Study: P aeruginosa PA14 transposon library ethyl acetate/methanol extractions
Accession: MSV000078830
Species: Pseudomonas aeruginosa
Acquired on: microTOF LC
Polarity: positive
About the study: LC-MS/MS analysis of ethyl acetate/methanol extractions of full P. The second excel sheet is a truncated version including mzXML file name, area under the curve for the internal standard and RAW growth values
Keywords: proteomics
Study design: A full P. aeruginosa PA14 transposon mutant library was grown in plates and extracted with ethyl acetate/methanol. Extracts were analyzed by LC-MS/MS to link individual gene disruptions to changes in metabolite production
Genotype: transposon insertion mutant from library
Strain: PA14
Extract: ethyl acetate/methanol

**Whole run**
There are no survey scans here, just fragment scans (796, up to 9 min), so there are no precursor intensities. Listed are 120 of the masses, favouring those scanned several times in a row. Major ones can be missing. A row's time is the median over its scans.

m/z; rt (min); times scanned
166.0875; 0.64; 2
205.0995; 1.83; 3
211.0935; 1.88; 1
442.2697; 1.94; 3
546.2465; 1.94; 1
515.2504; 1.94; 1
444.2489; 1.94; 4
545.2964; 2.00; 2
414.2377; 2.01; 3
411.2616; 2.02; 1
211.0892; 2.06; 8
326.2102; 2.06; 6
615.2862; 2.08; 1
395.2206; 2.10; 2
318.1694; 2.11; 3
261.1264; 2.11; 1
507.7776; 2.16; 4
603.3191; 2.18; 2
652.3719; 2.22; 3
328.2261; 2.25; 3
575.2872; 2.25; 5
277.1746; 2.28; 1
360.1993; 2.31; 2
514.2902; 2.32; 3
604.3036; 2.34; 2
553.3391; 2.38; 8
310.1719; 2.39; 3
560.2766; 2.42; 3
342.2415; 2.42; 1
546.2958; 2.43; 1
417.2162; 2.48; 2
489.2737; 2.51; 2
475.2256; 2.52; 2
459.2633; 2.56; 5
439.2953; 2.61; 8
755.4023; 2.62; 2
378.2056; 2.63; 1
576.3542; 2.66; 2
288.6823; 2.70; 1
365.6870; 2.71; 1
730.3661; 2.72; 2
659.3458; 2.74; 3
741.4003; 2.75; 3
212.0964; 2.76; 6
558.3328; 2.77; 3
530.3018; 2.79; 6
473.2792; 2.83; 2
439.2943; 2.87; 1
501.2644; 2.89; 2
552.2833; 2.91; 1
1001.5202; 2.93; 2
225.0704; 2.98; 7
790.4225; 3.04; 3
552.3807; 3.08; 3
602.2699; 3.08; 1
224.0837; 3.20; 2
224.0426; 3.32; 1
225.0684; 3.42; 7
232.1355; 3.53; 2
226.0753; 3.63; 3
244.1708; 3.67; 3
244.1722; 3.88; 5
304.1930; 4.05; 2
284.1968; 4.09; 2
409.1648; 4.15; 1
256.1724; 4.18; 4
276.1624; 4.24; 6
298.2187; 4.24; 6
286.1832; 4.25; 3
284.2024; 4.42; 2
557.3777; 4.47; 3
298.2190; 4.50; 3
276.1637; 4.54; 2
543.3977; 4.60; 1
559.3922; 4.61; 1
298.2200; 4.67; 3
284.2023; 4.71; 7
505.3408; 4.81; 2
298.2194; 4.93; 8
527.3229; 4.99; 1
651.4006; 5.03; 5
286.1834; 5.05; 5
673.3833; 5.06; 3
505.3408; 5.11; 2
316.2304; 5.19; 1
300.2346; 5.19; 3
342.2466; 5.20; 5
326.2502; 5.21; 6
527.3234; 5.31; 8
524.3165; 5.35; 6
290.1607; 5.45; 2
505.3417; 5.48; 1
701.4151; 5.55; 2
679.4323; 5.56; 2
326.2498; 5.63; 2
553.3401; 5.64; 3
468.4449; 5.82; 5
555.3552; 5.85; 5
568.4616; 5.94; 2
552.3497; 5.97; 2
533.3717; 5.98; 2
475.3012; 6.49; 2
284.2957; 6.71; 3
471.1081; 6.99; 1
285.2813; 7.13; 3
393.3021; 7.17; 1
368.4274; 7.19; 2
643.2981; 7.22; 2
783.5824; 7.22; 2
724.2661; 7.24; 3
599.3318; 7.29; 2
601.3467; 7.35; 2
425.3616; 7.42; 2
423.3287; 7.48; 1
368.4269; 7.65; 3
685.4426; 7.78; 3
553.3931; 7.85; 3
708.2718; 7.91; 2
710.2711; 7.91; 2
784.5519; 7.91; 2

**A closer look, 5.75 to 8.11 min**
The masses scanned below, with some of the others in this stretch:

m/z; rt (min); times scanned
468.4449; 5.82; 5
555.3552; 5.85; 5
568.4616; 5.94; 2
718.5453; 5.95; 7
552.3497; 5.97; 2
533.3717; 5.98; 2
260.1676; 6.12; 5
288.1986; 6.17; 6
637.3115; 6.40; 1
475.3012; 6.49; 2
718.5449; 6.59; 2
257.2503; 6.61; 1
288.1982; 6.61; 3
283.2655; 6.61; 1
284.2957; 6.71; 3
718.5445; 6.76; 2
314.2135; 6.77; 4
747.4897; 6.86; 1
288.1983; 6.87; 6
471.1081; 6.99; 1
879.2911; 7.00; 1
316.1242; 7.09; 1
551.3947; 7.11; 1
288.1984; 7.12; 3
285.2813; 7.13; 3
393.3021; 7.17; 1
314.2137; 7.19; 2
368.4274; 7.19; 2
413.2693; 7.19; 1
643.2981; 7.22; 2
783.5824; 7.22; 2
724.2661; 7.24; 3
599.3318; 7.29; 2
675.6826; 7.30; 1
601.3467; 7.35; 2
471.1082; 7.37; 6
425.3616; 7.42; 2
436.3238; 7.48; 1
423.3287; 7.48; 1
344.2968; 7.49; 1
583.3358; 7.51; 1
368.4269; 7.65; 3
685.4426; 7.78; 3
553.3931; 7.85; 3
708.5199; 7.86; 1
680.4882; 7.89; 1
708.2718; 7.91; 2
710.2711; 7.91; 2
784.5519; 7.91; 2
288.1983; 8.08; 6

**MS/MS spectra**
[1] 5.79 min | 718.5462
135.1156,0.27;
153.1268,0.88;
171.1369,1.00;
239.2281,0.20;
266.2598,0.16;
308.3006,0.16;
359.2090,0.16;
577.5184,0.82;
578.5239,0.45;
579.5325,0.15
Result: Tentatively the lipid PE 34:1 (C39H76NO8P, [M+H]+). This scan alone may not settle the call.
Peak formulas, by exact mass: m/z 578.5239 C33H73NO4P+; m/z 577.5184 C37H69O4+; m/z 171.1369 C10H19O2+; m/z 153.1268 C10H17O+; m/z 135.1156 C10H15+

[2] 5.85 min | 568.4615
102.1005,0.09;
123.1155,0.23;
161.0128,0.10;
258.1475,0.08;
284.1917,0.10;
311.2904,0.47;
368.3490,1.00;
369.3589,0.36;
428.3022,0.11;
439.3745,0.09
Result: Ion C33H62NO6+, likely [M+H]+ of C33H61NO6; structure open. This scan alone may not settle the call.
Ranked candidates for C33H61NO6 [M+H]+: CCCCCCCCCCCCCCCCCC(=O)OCCN1C(C)(C)CC(OC(=O)CCC(=O)O)CC1(C)C (in silico) 0.15; none of these 0.85
Peak formulas, by exact mass: m/z 439.3745 C27H51O4+; m/z 428.3022 C23H42NO6+; m/z 368.3490 C23H46NO2+; m/z 258.1475 C16H20NO2+; m/z 123.1155 C9H15+

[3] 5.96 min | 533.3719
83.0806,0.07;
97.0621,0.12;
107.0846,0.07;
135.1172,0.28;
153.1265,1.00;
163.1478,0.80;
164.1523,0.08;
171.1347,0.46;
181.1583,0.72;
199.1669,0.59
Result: [M+H]+ of C28H52O9; a weak lead is CCCCCCCCCC(CC(=O)OC(CCCCCCC)CC(=O)O)OC1OC(C)C(O)C(O)C1O or something close to it. Likely class: Fatty Acyls.
Ranked candidates for C28H52O9 [M+H]+: CCCCCCCCCC(CC(=O)OC(CCCCCCC)CC(=O)O)OC1OC(C)C(O)C(O)C1O 0.26; CCCCCCCCCC(CC(=O)O)OC(=O)CC(CCCCCCC)OC1OC(C)C(O)C(O)C1O 0.18; none of these 0.56
Peak formulas, by exact mass: m/z 199.1669 C12H23O2+; m/z 181.1583 C12H21O+; m/z 163.1478 C12H19+; m/z 153.1265 C10H17O+; m/z 135.1172 C10H15+; m/z 107.0846 C8H11+

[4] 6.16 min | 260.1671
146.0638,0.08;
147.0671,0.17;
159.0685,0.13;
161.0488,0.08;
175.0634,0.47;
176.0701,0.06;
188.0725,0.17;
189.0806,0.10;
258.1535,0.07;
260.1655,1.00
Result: [M+H]+ of C16H21NO2; best candidate, uncertain: 2-heptyl-3-hydroxy-4(1H)-Quinolone, CCCCCCCc1nc2ccccc2c(O)c1O.
Ranked candidates for C16H21NO2 [M+H]+: 2-heptyl-3-hydroxy-4(1H)-Quinolone, CCCCCCCc1nc2ccccc2c(O)c1O 0.52; none of these 0.48
Peak formulas, by exact mass: m/z 260.1655 C16H22NO2+ (precursor); m/z 188.0725 C11H10NO2+ (C5H12 lost); m/z 176.0701 C10H10NO2+ (C6H12 lost)

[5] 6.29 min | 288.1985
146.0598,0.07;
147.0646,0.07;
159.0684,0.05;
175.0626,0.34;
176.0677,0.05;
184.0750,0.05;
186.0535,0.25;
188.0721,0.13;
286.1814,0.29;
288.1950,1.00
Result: Composition C18H26NO2+; not identified further.

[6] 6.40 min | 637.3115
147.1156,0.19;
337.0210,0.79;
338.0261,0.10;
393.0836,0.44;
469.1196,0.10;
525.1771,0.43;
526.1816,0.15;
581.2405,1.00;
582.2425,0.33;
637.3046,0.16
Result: Tentative composition C33H51O8P2+.
Ranked candidates for C33H50O8P2 [M+H]+: CC(C)(C)c1ccc(OP2(=O)OCC3(CO2)COP(=O)(Oc2ccc(C(C)(C)C)cc2C(C)(C)C)OC3)c(C(C)(C)C)c1 0.47; none of these 0.53
Peak formulas, by exact mass: m/z 637.3046 C33H51O8P2+ (precursor); m/z 581.2405 C29H43O8P2+ (C4H8 lost); m/z 525.1771 C25H35O8P2+; m/z 469.1196 C21H27O8P2+; m/z 393.0836 C15H23O8P2+; m/z 147.1156 C11H15+

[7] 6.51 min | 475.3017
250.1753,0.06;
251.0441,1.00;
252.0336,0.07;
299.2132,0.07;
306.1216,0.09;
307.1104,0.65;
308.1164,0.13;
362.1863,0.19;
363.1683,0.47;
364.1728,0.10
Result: [M+H]+ of C28H43O4P; best candidate, uncertain: bis(2,4-ditert-butylphenyl) hydrogen phosphate, CC(C)(C)c1ccc(OP(=O)(O)Oc2ccc(C(C)(C)C)cc2C(C)(C)C)c(C(C)(C)C)c1.
Ranked candidates for C28H43O4P [M+H]+: bis(2,4-ditert-butylphenyl) hydrogen phosphate, CC(C)(C)c1ccc(OP(=O)(O)Oc2ccc(C(C)(C)C)cc2C(C)(C)C)c(C(C)(C)C)c1 0.67; none of these 0.33
Peak formulas, by exact mass: m/z 363.1683 C20H28O4P+; m/z 307.1104 C16H20O4P+; m/z 251.0441 C12H12O4P+

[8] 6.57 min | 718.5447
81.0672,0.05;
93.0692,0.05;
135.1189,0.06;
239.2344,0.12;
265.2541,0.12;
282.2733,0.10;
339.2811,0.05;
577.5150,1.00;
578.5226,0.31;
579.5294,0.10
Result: Composition C39H77NO8P+; not identified further. Likely class: Glycerophospholipids. This scan alone may not settle the call.
Peak formulas, by exact mass: m/z 578.5226 C33H73NO4P+; m/z 577.5150 C37H69O4+; m/z 265.2541 C18H33O+; m/z 239.2344 C16H31O+; m/z 93.0692 C7H9+

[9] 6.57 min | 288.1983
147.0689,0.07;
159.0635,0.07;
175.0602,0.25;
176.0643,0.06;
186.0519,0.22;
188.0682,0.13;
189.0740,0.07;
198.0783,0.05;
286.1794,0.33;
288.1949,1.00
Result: Composition C18H26NO2+; not identified further.

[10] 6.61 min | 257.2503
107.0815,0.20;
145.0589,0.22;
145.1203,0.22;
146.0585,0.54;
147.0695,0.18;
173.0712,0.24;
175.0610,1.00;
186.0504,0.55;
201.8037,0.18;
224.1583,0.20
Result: Tentative composition C16H33O2+. This scan alone may not settle the call. Much of the strong signal is not assigned to this ion.

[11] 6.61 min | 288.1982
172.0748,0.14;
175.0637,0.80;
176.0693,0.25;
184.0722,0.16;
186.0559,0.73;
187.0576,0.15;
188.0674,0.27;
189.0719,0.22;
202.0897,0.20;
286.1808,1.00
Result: Composition C18H26NO2+; not identified further.

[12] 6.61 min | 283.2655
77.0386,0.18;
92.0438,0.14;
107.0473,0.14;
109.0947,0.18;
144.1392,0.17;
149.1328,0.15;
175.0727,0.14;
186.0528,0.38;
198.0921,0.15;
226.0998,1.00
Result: Tentative composition C18H35O2+. This scan alone may not settle the call. Much of the strong signal is not assigned to this ion.

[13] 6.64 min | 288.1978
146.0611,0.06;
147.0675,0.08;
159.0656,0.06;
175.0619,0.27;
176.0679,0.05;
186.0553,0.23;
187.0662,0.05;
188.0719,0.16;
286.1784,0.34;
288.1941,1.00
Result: Composition C18H26NO2+; not identified further.

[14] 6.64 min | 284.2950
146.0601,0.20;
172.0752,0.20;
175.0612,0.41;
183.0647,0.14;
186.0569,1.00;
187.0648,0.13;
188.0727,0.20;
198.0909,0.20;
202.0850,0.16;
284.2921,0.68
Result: Tentative composition C18H38NO+. Much of the strong signal is not assigned to this ion.

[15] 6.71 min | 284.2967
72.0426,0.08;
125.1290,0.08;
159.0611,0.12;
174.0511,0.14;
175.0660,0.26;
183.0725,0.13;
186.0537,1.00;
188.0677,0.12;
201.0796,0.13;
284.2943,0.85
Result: Tentative composition C18H38NO+. This scan alone may not settle the call. Much of the strong signal is not assigned to this ion.

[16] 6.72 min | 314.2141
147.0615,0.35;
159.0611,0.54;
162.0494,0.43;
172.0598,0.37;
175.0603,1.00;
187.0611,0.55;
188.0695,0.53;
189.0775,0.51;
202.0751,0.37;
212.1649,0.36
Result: Tentative composition C20H28NO2+. This scan alone may not settle the call.

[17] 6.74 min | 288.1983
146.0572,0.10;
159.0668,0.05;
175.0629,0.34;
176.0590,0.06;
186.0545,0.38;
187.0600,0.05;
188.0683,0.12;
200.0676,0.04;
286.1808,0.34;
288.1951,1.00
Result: Composition C18H26NO2+; not identified further.

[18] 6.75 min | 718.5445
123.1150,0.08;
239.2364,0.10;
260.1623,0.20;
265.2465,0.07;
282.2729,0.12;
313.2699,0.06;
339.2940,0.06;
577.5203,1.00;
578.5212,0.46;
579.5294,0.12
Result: Ion C39H77NO8P+, likely [M+H]+ of C39H76NO8P; structure open. This scan alone may not settle the call.
Peak formulas, by exact mass: m/z 577.5203 C37H69O4+; m/z 239.2364 C16H31O+; m/z 123.1150 C9H15+

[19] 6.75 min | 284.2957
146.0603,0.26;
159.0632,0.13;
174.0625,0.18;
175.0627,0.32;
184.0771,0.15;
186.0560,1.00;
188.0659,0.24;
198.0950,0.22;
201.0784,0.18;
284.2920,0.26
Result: Tentative composition C18H38NO+. Much of the strong signal is not assigned to this ion.

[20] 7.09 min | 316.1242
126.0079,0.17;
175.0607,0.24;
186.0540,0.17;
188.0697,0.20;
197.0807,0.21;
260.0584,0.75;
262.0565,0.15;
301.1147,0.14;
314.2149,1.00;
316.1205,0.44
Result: Tentative composition C17H19ClN3O+. This scan alone may not settle the call.

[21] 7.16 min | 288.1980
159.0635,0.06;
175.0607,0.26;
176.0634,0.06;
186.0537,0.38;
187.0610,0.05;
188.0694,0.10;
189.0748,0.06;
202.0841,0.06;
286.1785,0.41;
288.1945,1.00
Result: Composition C18H26NO2+; not identified further.

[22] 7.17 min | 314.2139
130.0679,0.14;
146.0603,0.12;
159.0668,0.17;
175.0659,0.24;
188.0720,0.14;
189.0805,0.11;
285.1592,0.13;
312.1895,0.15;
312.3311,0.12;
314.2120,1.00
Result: Tentative composition C20H28NO2+. This scan alone may not settle the call.

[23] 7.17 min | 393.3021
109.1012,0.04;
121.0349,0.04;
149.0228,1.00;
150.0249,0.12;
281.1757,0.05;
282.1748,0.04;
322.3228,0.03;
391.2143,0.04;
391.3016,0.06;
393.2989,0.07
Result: Tentative composition C22H42NaO4+. This scan alone may not settle the call.

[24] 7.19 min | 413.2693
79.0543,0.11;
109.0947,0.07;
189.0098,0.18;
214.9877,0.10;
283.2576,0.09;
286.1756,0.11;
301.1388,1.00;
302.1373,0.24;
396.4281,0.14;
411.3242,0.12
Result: Tentative composition C24H38NaO4+. Likely class: Benzene and substituted derivatives.
Ranked candidates for C24H38O4 [M+Na]+: Dioctyl Phthalate, CCCCCCCCOC(=O)c1ccccc1C(=O)OCCCCCCCC 0.23; Diisooctyl phthalate, CC(C)CCCCCOC(=O)c1ccccc1C(=O)OCCCCCC(C)C 0.04; none of these 0.73
Peak formulas, by exact mass: m/z 301.1388 C16H22NaO4+; m/z 79.0543 C6H7+

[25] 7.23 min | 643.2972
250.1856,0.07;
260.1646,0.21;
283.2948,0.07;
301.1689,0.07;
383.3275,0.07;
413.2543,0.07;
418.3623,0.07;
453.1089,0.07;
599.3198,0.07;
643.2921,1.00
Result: Tentative composition C33H50NaO7P2+. This ion alone may not settle the call.

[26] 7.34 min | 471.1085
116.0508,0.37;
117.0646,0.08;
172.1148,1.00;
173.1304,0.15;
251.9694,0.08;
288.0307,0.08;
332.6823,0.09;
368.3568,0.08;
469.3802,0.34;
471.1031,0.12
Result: Tentative composition C26H16N4NaO4+. This ion alone may not settle the call. Much of the strong signal is not assigned to this ion.

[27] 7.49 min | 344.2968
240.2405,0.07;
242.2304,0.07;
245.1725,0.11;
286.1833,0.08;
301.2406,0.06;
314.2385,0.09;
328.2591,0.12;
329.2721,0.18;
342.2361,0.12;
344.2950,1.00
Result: Tentative composition C23H38NO+. This scan alone may not settle the call.

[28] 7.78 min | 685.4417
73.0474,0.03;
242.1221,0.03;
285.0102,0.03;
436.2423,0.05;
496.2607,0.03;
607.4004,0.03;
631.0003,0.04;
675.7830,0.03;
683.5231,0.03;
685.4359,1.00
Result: Tentative composition C42H63NaO4P+. This ion alone may not settle the call.

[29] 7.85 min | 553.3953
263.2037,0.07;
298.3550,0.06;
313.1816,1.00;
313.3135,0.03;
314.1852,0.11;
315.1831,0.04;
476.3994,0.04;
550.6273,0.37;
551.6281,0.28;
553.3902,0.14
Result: Tentative composition C30H58NaO5S+. This scan alone may not settle the call.
Ranked candidates for C30H58O5S [M+Na]+: Didodecyl 3,3'-sulphinylbispropionate, CCCCCCCCCCCCOC(=O)CC[S+]([O-])CCC(=O)OCCCCCCCCCCCC 0.20; none of these 0.80
Peak formulas, by exact mass: m/z 553.3902 C30H58NaO5S+ (precursor); m/z 263.2037 C14H31O2S+

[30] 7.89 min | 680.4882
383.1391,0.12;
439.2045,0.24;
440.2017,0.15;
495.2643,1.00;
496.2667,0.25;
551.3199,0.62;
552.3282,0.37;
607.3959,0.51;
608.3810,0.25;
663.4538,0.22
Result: Tentative composition C42H67NO4P+. Likely class: Organic phosphoric acids and derivatives.
Peak formulas, by exact mass: m/z 663.4538 C42H64O4P+ (NH3 lost); m/z 608.3810 C37H55NO4P+ (C5H12 lost); m/z 607.3959 C38H56O4P+ (C4H11N lost); m/z 552.3282 C33H47NO4P+; m/z 495.2643 C30H40O4P+; m/z 440.2017 C25H31NO4P+; m/z 439.2045 C26H32O4P+; m/z 383.1391 C22H24O4P+

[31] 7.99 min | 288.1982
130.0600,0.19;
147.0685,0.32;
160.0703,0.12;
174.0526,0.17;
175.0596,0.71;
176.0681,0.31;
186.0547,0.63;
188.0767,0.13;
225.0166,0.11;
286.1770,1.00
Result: Tentative composition C18H26NO2+. This scan alone may not settle the call.

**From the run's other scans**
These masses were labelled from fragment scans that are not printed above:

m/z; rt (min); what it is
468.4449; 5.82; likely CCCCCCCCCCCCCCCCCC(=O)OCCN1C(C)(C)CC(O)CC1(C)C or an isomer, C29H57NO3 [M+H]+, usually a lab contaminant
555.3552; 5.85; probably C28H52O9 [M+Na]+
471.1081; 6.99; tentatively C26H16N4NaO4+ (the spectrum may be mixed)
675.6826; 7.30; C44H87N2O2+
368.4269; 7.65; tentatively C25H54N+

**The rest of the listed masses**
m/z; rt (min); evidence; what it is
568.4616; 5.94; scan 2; probably C33H61NO6 [M+H]+
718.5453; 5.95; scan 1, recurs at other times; tentatively PE 34:1, C39H76NO8P [M+H]+ (perhaps background, or a peak's tail)
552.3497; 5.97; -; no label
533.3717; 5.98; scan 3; tentatively CCCCCCCCCC(CC(=O)OC(CCCCCCC)CC(=O)O)OC1OC(C)C(O)C(O)C1O or an isomer, C28H52O9 [M+H]+
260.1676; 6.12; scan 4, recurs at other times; tentatively 2-heptyl-3-hydroxy-4(1H)-Quinolone, C16H21NO2 [M+H]+ (perhaps background, or a peak's tail)
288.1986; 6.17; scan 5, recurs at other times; probably C18H26NO2+ (perhaps background, or a peak's tail)
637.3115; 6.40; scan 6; tentatively C33H51O8P2+
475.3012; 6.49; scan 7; tentatively bis(2,4-ditert-butylphenyl) hydrogen phosphate, C28H43O4P [M+H]+, usually a lab contaminant
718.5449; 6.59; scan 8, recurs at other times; probably C39H77NO8P+ (perhaps background, or a peak's tail)
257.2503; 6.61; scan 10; tentatively C16H33O2+ (the spectrum may be mixed)
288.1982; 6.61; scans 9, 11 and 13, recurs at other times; probably C18H26NO2+ (perhaps background, or a peak's tail)
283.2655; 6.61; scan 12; tentatively C18H35O2+ (the spectrum may be mixed)
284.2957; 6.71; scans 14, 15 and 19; tentatively C18H38NO+ (the spectrum may be mixed)
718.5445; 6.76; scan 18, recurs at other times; probably C39H76NO8P [M+H]+ (perhaps background, or a peak's tail)
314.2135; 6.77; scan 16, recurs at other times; tentatively C20H28NO2+ (perhaps background, or a peak's tail)
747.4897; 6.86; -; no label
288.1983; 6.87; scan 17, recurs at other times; probably C18H26NO2+ (perhaps background, or a peak's tail)
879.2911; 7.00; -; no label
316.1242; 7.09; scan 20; tentatively C17H19ClN3O+
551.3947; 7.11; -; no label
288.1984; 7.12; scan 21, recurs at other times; probably C18H26NO2+ (perhaps background, or a peak's tail)
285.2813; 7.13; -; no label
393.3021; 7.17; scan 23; tentatively C22H42NaO4+
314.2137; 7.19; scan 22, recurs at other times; tentatively C20H28NO2+ (perhaps background, or a peak's tail)
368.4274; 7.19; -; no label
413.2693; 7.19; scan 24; tentatively C24H38NaO4+
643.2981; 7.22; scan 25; tentatively C33H50NaO7P2+
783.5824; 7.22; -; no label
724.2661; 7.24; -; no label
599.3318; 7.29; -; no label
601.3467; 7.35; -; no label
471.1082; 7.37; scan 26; tentatively C26H16N4NaO4+ (the spectrum may be mixed)
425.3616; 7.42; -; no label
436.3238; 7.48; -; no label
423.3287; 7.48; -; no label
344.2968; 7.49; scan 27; tentatively C23H38NO+
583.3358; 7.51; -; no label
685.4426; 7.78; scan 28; tentatively C42H63NaO4P+
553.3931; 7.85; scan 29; tentatively C30H58NaO5S+
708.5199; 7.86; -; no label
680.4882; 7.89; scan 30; tentatively C42H67NO4P+
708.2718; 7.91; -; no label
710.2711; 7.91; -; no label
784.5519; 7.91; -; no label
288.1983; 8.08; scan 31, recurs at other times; tentatively C18H26NO2+ (perhaps background, or a peak's tail)